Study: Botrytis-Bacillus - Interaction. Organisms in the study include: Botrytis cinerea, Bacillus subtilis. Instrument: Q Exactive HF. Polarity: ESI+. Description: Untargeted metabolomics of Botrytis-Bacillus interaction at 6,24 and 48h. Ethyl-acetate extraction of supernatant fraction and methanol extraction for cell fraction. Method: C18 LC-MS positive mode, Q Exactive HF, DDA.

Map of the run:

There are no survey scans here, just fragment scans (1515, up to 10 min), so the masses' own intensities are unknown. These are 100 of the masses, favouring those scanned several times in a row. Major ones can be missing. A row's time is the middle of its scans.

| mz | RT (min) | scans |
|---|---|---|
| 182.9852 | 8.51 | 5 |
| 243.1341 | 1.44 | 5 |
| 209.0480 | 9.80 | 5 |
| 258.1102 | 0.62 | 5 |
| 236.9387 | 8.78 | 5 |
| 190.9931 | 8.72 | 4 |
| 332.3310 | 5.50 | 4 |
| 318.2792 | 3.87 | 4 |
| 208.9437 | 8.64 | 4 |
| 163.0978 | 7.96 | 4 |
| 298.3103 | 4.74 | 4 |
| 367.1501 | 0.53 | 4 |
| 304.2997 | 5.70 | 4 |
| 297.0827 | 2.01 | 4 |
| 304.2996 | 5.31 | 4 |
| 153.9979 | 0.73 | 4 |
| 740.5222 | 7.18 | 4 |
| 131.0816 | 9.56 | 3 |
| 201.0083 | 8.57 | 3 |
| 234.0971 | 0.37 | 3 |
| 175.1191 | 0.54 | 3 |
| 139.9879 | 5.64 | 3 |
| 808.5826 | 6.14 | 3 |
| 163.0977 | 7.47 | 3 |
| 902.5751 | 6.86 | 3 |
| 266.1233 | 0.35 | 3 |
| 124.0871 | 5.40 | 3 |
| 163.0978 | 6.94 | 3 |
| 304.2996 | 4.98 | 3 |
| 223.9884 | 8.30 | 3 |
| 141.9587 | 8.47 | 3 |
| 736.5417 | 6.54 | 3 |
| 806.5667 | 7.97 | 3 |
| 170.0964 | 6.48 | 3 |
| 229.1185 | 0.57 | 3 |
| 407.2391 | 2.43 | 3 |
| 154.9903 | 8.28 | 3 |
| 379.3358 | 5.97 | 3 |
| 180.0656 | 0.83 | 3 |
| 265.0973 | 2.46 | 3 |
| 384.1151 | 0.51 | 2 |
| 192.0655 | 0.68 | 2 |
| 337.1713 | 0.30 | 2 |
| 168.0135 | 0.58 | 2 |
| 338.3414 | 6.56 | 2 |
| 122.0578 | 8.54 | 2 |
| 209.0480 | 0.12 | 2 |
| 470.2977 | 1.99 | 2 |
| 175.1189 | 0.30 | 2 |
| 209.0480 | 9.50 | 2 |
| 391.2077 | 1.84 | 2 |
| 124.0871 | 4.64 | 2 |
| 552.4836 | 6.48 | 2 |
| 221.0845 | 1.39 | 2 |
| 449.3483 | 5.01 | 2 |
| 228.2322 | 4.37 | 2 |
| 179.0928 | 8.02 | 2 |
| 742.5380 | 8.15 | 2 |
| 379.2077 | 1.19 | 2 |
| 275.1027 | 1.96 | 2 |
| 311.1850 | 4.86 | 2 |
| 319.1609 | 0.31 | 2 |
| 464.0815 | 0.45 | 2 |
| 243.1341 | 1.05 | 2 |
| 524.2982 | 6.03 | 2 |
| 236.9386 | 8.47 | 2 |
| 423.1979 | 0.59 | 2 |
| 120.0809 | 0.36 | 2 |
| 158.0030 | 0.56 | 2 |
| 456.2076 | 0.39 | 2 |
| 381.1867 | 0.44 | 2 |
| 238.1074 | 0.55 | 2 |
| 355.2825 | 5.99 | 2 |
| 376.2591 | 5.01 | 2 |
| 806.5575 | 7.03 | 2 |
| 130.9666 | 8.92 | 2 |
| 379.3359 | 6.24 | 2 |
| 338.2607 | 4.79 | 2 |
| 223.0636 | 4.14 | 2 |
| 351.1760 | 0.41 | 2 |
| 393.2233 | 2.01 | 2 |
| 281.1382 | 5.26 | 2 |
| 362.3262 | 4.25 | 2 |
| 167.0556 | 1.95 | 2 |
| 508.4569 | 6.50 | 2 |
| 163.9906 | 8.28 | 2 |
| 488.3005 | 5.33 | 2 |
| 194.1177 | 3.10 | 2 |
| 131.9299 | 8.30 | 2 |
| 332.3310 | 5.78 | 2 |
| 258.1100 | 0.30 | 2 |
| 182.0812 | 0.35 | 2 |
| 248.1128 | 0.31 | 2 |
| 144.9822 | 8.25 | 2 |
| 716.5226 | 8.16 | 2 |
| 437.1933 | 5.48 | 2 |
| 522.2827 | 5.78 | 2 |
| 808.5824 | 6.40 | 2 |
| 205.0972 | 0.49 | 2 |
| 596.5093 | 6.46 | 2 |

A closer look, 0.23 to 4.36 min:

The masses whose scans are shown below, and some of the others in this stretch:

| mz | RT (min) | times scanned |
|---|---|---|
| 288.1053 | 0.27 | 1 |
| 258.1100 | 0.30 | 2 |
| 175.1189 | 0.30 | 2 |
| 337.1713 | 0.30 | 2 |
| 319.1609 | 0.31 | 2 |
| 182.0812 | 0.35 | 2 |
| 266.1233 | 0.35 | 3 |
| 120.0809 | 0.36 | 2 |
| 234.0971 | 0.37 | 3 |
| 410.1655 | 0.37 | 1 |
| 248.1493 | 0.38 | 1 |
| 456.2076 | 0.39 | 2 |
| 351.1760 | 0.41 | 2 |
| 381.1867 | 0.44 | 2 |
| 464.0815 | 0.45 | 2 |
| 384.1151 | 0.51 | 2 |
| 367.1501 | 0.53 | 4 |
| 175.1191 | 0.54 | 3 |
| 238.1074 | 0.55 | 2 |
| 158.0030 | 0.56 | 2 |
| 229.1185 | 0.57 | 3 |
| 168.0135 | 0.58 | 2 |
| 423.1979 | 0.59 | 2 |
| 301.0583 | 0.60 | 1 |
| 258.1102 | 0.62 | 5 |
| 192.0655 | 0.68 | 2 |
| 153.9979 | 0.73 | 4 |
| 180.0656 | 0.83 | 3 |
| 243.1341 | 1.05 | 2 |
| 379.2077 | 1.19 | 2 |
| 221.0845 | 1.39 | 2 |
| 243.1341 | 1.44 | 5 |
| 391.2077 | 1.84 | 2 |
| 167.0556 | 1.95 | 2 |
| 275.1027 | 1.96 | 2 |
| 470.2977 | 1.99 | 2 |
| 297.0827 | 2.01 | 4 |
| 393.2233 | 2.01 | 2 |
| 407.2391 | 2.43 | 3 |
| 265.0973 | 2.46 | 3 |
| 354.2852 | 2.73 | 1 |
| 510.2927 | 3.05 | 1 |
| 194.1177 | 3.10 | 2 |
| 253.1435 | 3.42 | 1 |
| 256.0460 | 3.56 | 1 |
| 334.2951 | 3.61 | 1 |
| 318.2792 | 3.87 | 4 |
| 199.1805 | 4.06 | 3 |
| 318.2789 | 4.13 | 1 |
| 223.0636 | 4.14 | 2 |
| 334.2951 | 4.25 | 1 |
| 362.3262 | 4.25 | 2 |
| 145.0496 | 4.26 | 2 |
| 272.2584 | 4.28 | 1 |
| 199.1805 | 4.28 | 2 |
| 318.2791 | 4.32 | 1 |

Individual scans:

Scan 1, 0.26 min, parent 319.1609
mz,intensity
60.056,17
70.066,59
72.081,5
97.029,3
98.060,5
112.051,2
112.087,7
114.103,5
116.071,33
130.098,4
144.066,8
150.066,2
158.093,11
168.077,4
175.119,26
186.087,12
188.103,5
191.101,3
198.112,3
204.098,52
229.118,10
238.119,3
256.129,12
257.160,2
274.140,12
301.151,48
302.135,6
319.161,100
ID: Ion formula C12H23N4O6+; adduct and structure open.
Peaks: 70.066 = C4H8N+; 72.081 = C4H10N+; 97.029 = C5H5O2+; 98.060 = C5H8NO+; 112.051 = C4H6N3O+; 112.087 = C5H10N3+; 114.103 = C5H12N3+; 116.071 = C5H10NO2+; 130.098 = C5H12N3O+; 144.066 = C6H10NO3+; 150.066 = C7H8N3O+; 158.093 = C6H12N3O2+; 168.077 = C7H10N3O2+; 175.119 = C6H15N4O2+; 186.087 = C7H12N3O3+; 188.103 = C7H14N3O3+; 198.112 = C10H16NO3+; 204.098 = C7H14N3O4+; 229.118 = C10H17N2O4+ loss of C2H6N2O2; 238.119 = C11H16N3O3+; 256.129 = C11H18N3O4+ loss of CH5NO2; 274.140 = C11H20N3O5+ loss of CH3NO; 301.151 = C12H21N4O5+ loss of H2O; 302.135 = C12H20N3O6+ loss of NH3; 319.161 = precursor

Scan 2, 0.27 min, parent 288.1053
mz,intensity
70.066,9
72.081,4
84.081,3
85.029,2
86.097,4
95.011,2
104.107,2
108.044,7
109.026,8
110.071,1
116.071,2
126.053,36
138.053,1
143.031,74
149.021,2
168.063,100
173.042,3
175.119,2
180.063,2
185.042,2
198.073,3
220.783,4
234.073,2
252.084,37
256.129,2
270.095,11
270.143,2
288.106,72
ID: C10H19NNaO7+; most likely C10H19NO7 as [M+Na]+. No structure assigned.
Peaks: 70.066 = C4H8N+; 86.097 = C5H12N+; 108.044 = C6H6NO+; 109.026 = C4H6NaO2+; 126.053 = C4H9NNaO2+; 143.031 = C4H8NaO4+; 168.063 = C6H11NNaO3+; 270.095 = C10H17NNaO6+ loss of H2O; 288.106 = precursor
Structure candidates for C10H19NO7 [M+Na]+, most likely first: O=CC(NCCCC(=O)O)C(O)C(O)C(O)CO (in silico) (0.11); COC(=O)C(C)NC(C=O)C(O)C(O)C(O)CO (in silico) (0.04); something else (0.85)

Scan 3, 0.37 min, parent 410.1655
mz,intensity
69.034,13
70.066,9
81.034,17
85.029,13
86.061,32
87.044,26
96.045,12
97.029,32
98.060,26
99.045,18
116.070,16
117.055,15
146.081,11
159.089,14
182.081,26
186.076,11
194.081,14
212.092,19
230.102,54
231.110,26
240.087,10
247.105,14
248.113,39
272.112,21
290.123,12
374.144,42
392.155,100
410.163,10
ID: Ion formula C16H28NO11+; adduct and structure open.
Peaks: 69.034 = C4H5O+; 70.066 = C4H8N+; 81.034 = C5H5O+; 85.029 = C4H5O2+; 86.061 = C4H8NO+; 87.044 = C4H7O2+; 96.045 = C5H6NO+; 97.029 = C5H5O2+; 98.060 = C5H8NO+; 99.045 = C5H7O2+; 116.070 = C5H10NO2+; 117.055 = C5H9O3+; 146.081 = C6H12NO3+; 182.081 = C9H12NO3+; 186.076 = C8H12NO4+; 194.081 = C10H12NO3+; 212.092 = C10H14NO4+; 230.102 = C10H16NO5+; 248.113 = C10H18NO6+; 374.144 = C16H24NO9+ loss of 2 H2O; 392.155 = C16H26NO10+ loss of H2O; 410.163 = precursor

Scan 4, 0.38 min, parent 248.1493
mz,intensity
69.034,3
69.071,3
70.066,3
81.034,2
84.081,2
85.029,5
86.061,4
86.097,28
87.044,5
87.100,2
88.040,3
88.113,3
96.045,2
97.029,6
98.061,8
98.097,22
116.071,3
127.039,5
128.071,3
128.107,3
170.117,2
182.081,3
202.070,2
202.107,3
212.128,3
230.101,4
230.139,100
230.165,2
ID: C11H22NO5+; most likely C11H21NO5 as [M+H]+. No structure assigned.
Peaks: 85.029 = C4H5O2+; 86.061 = C4H8NO+; 86.097 = C5H12N+; 87.044 = C4H7O2+; 97.029 = C5H5O2+; 98.061 = C5H8NO+; 98.097 = C6H12N+; 127.039 = C6H7O3+; 230.139 = C11H20NO4+ loss of H2O
Structure candidates for C11H21NO5 [M+H]+, most likely first: OCC1OC(O)(CN2CCCCC2)C(O)C1O (0.12); 2-(hydroxymethyl)-6-piperidin-1-yloxane-3,4,5-triol, OCC1OC(N2CCCCC2)C(O)C(O)C1O (0.05); something else (0.83)

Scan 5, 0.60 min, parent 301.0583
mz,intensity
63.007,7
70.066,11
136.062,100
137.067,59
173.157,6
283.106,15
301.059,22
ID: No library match. No confident formula. Fragments with one fitting formula: 136.062 C5H6N5+, 70.066 C4H8N+. Possible markers: 136.062 (protonated adenine).

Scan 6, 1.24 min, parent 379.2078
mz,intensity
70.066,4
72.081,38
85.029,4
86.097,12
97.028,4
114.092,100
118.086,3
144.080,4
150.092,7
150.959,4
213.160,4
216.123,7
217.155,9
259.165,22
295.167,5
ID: C16H31N2O8+; most likely C16H30N2O8 as [M+H]+. No structure assigned. Class: Carboxylic acids and derivatives.
Peaks: 70.066 = C4H8N+; 72.081 = C4H10N+; 86.097 = C5H12N+; 114.092 = C6H12NO+; 144.080 = C10H10N+; 150.092 = C9H12NO+; 213.160 = C11H21N2O2+; 216.123 = C10H18NO4+; 217.155 = C10H21N2O3+; 259.165 = C12H23N2O4+; 295.167 = C15H23N2O4+

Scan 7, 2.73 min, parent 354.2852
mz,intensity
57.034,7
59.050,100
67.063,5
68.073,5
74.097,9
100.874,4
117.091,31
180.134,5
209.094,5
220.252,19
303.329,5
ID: C17H40NO6+; most likely C17H36O6 as [M+NH4]+. No structure assigned.
Peaks: 57.034 = C3H5O+; 59.050 = C3H7O+; 117.091 = C6H13O2+
Structure candidates for C17H36O6 [M+NH4]+, most likely first: CCOCC(C)OCC(C)OCC(C)OCC(C)OCC(C)O (0.46); CCOC(C)COC(C)COC(C)COC(C)COC(C)CO (0.29); something else (0.25)

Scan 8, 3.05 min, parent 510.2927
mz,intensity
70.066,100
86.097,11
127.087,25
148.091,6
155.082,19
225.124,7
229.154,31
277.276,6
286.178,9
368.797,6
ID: C24H40N5O7+; most likely C24H39N5O7 as [M+H]+. No structure assigned.
Peaks: 70.066 = C4H8N+; 86.097 = C5H12N+; 127.087 = C6H11N2O+; 155.082 = C7H11N2O2+; 225.124 = C11H17N2O3+

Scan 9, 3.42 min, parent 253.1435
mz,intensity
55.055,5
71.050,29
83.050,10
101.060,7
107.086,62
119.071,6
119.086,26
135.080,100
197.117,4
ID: C14H21O4+; most likely C14H20O4 as [M+H]+. No structure assigned.
Peaks: 55.055 = C4H7+; 71.050 = C4H7O+; 83.050 = C5H7O+; 101.060 = C5H9O2+; 107.086 = C8H11+; 119.071 = C5H11O3+; 119.086 = C9H11+; 135.080 = C9H11O+; 197.117 = C11H17O3+ loss of C3H4O
Structure candidates for C14H20O4 [M+H]+, most likely first: Cc1ccc(C2OCC(CO)(CO)CO2)cc1C (0.40); something else (0.60)

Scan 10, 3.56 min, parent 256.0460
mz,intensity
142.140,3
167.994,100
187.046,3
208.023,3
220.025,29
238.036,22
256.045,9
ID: C11H14NO2S2+; most likely C11H13NO2S2 as [M+H]+. No structure assigned.
Peaks: 167.994 = C7H6NS2+ loss of C4H8O2; 220.025 = C11H10NS2+ loss of 2 H2O; 238.036 = C11H12NOS2+ loss of H2O; 256.045 = precursor
Structure candidates for C11H13NO2S2 [M+H]+, most likely first: CC(O)(CO)CSc1nc2ccccc2s1 (in silico) (0.15); CC(CO)(CO)N=c1ssc2ccccc12 (0.14); CC(CO)(CO)n1sc2ccccc2c1=S (0.09); something else (0.62)

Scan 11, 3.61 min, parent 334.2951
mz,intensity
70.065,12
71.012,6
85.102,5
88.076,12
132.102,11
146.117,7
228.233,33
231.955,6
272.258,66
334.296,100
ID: Ion formula C18H40NO4+; adduct and structure open.
Peaks: 70.065 = C4H8N+; 71.012 = C3H3O2+; 85.102 = C6H13+; 88.076 = C4H10NO+; 132.102 = C6H14NO2+; 146.117 = C7H16NO2+; 228.233 = C14H30NO+; 272.258 = C16H34NO2+ loss of C2H6O2; 334.296 = precursor

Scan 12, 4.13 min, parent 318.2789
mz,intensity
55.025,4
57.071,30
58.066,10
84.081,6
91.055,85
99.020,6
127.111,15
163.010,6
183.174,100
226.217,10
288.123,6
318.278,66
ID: Ion formula C21H36NO+; adduct and structure open.
Peaks: 57.071 = C4H9+; 58.066 = C3H8N+; 84.081 = C5H10N+; 91.055 = C7H7+; 127.111 = C8H15O+; 183.174 = C12H23O+; 226.217 = C14H28NO+ loss of C7H8; 318.278 = precursor

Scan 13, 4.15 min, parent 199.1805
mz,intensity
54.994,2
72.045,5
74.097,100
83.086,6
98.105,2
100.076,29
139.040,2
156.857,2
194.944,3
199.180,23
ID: C11H23N2O+; most likely C11H22N2O as [M+H]+. No structure assigned. Class: Organic carbonic acids and derivatives.
Peaks: 72.045 = C3H6NO+; 74.097 = C4H12N+; 83.086 = C6H11+; 100.076 = C5H10NO+ loss of C6H13N; 199.180 = precursor
Structure candidates for C11H22N2O [M+H]+, most likely first: 3-cyclohexyl-1,1-diethylurea, CCN(CC)C(=O)NC1CCCCC1 (0.20); something else (0.80)

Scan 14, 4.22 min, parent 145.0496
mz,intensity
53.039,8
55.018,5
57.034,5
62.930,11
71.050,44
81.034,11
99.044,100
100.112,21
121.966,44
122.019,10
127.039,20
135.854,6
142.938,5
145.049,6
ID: Ion formula C6H9O4+; adduct and structure open. May be an in-source fragment.
Peaks: 53.039 = C4H5+ loss of C2H4O4; 55.018 = C3H3O+ loss of C3H6O3; 57.034 = C3H5O+ loss of C3H4O3; 71.050 = C4H7O+ loss of C2H2O3; 81.034 = C5H5O+ loss of CH2O2 + H2O; 99.044 = C5H7O2+ loss of CH2O2; 127.039 = C6H7O3+ loss of H2O; 145.049 = precursor

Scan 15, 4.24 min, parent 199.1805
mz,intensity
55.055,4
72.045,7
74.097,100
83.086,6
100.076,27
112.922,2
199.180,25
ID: C11H23N2O+; most likely C11H22N2O as [M+H]+. No structure assigned.
Peaks: 72.045 = C3H6NO+; 74.097 = C4H12N+; 83.086 = C6H11+; 100.076 = C5H10NO+ loss of C6H13N; 199.180 = precursor
Structure candidates for C11H22N2O [M+H]+, most likely first: 3-cyclohexyl-1,1-diethylurea, CCN(CC)C(=O)NC1CCCCC1 (0.20); something else (0.80)

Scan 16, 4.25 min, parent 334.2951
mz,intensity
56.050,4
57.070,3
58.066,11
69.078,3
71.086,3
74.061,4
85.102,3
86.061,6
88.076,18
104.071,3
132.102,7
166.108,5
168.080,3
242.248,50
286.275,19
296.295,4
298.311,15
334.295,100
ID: Ion formula C18H40NO4+; adduct and structure open.
Peaks: 56.050 = C3H6N+; 57.070 = C4H9+; 58.066 = C3H8N+; 71.086 = C5H11+; 74.061 = C3H8NO+; 85.102 = C6H13+; 86.061 = C4H8NO+; 88.076 = C4H10NO+; 104.071 = C4H10NO2+; 132.102 = C6H14NO2+; 166.108 = C6H16NO4+; 242.248 = C15H32NO+ loss of C3H8O3; 286.275 = C17H36NO2+ loss of CH4O2; 334.295 = precursor
Structure candidates for C18H40NO4 [M]+, most likely first: CCCCCCCCCCCC[N+](CO)(CCO)CC(O)CO (in silico) (0.12); CCCCCCCCCCCC[N+](CCO)(CCO)CC(O)O (in silico) (0.04); something else (0.84)

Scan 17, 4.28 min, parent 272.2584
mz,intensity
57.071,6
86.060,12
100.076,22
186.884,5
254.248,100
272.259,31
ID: C16H34NO2+; most likely C16H33NO2 as [M+H]+. No structure assigned.
Peaks: 57.071 = C4H9+; 86.060 = C4H8NO+; 100.076 = C5H10NO+; 254.248 = C16H32NO+ loss of H2O; 272.259 = precursor
Structure candidates for C16H33NO2 [M+H]+, most likely first: CCCCCCCCCCCCN1CCOC(O)C1 (in silico) (0.11); something else (0.89)

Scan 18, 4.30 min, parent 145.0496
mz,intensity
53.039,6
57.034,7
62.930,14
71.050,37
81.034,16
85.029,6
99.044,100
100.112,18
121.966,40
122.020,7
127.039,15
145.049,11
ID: Ion formula C6H9O4+; adduct and structure open. May be an in-source fragment.
Peaks: 53.039 = C4H5+ loss of C2H4O4; 57.034 = C3H5O+ loss of C3H4O3; 71.050 = C4H7O+ loss of C2H2O3; 81.034 = C5H5O+ loss of CH2O2 + H2O; 85.029 = C4H5O2+ loss of C2H4O2; 99.044 = C5H7O2+ loss of CH2O2; 127.039 = C6H7O3+ loss of H2O; 145.049 = precursor

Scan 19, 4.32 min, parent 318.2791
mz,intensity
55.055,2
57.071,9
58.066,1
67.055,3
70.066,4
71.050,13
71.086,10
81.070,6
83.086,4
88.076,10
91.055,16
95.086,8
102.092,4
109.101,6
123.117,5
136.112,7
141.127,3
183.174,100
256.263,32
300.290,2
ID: Ion formula C21H36NO+; adduct and structure open.
Peaks: 57.071 = C4H9+; 70.066 = C4H8N+; 71.050 = C4H7O+; 71.086 = C5H11+; 81.070 = C6H9+; 88.076 = C4H10NO+; 91.055 = C7H7+; 95.086 = C7H11+; 102.092 = C5H12NO+; 109.101 = C8H13+; 123.117 = C9H15+; 136.112 = C9H14N+; 183.174 = C12H23O+

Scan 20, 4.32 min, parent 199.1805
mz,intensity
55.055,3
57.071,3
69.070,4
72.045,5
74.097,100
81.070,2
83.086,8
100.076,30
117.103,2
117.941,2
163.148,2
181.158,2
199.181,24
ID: C11H23N2O+; most likely C11H22N2O as [M+H]+. No structure assigned.
Peaks: 72.045 = C3H6NO+; 74.097 = C4H12N+; 83.086 = C6H11+; 100.076 = C5H10NO+ loss of C6H13N; 199.181 = precursor
Structure candidates for C11H22N2O [M+H]+, most likely first: 3-cyclohexyl-1,1-diethylurea, CCN(CC)C(=O)NC1CCCCC1 (0.20); something else (0.80)

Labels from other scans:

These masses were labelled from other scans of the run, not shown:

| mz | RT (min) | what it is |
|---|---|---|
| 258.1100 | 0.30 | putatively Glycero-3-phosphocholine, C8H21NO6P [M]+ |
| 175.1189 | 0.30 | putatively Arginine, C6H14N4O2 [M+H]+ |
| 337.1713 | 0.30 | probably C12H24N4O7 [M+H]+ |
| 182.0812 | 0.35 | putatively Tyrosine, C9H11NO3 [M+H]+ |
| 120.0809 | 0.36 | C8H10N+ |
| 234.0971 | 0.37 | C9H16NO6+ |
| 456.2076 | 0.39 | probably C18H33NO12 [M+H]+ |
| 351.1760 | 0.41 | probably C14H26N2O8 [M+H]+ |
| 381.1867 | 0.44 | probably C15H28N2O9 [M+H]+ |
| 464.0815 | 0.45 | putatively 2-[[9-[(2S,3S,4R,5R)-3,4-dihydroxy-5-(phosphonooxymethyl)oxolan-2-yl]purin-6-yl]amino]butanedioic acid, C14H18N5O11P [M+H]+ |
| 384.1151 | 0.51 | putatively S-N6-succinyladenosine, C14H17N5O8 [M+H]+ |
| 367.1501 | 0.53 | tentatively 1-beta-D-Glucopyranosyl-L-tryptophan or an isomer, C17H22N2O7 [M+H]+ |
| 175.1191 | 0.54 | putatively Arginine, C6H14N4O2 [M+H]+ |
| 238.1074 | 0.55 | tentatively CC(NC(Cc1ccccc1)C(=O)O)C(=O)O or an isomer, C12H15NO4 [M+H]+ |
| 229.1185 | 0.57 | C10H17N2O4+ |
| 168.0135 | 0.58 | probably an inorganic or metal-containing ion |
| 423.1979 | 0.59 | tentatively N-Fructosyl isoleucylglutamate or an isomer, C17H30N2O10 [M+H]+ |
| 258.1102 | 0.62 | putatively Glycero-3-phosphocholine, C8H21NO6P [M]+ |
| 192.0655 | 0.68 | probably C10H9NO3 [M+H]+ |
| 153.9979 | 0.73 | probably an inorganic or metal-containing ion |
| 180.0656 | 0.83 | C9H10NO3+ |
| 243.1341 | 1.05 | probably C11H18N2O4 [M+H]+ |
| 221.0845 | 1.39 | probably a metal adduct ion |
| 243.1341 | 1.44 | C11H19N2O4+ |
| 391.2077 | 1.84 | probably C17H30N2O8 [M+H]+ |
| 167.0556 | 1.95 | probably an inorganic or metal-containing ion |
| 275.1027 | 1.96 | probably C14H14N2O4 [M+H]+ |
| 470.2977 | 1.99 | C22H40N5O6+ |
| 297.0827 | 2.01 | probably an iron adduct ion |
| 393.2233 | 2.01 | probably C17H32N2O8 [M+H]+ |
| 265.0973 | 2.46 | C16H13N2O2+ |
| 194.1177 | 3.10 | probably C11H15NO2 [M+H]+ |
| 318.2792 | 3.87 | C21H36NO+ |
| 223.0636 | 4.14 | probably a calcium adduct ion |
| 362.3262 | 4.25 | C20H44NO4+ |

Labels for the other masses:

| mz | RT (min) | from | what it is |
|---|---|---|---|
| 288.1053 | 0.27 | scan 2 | probably C10H19NO7 [M+Na]+ |
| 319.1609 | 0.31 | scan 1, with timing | probably [M+H-H2O]+ of the molecule that gives 337.1713 (C12H24N4O7) |
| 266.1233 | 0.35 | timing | probably [M+H]+ of the molecule that gives 288.1053 (C10H19NO7) |
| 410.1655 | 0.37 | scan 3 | C16H28NO11+ |
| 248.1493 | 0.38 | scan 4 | probably C11H21NO5 [M+H]+ |
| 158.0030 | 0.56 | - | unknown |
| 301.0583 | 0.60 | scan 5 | unknown |
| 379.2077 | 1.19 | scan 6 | probably C16H30N2O8 [M+H]+ |
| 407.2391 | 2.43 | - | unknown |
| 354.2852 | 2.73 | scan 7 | probably C17H36O6 [M+NH4]+ |
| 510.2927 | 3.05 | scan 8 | probably C24H39N5O7 [M+H]+ |
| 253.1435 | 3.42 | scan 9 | probably C14H20O4 [M+H]+ |
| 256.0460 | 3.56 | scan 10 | probably C11H13NO2S2 [M+H]+ |
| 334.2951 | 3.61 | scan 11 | C18H40NO4+ |
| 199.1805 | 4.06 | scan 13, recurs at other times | probably C11H22N2O [M+H]+ (perhaps background, or a peak's tail) |
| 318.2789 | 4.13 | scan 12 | C21H36NO+ |
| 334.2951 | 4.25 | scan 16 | C18H40NO4+ |
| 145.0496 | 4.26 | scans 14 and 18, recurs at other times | C6H9O4+ (perhaps background, or a peak's tail) |
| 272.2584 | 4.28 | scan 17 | probably C16H33NO2 [M+H]+ |
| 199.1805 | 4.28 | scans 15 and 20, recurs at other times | probably C11H22N2O [M+H]+ (perhaps background, or a peak's tail) |
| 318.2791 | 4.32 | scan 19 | C21H36NO+ |

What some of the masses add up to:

- At 0.27 min, 2 masses probably come from one molecule, C10H19NO7: 288.1053 [M+Na]+ and 266.1233 [M+H]+.
- At 0.30 min, 2 masses probably come from one molecule, C12H24N4O7: 337.1713 [M+H]+ and 319.1609 [M+H-H2O]+.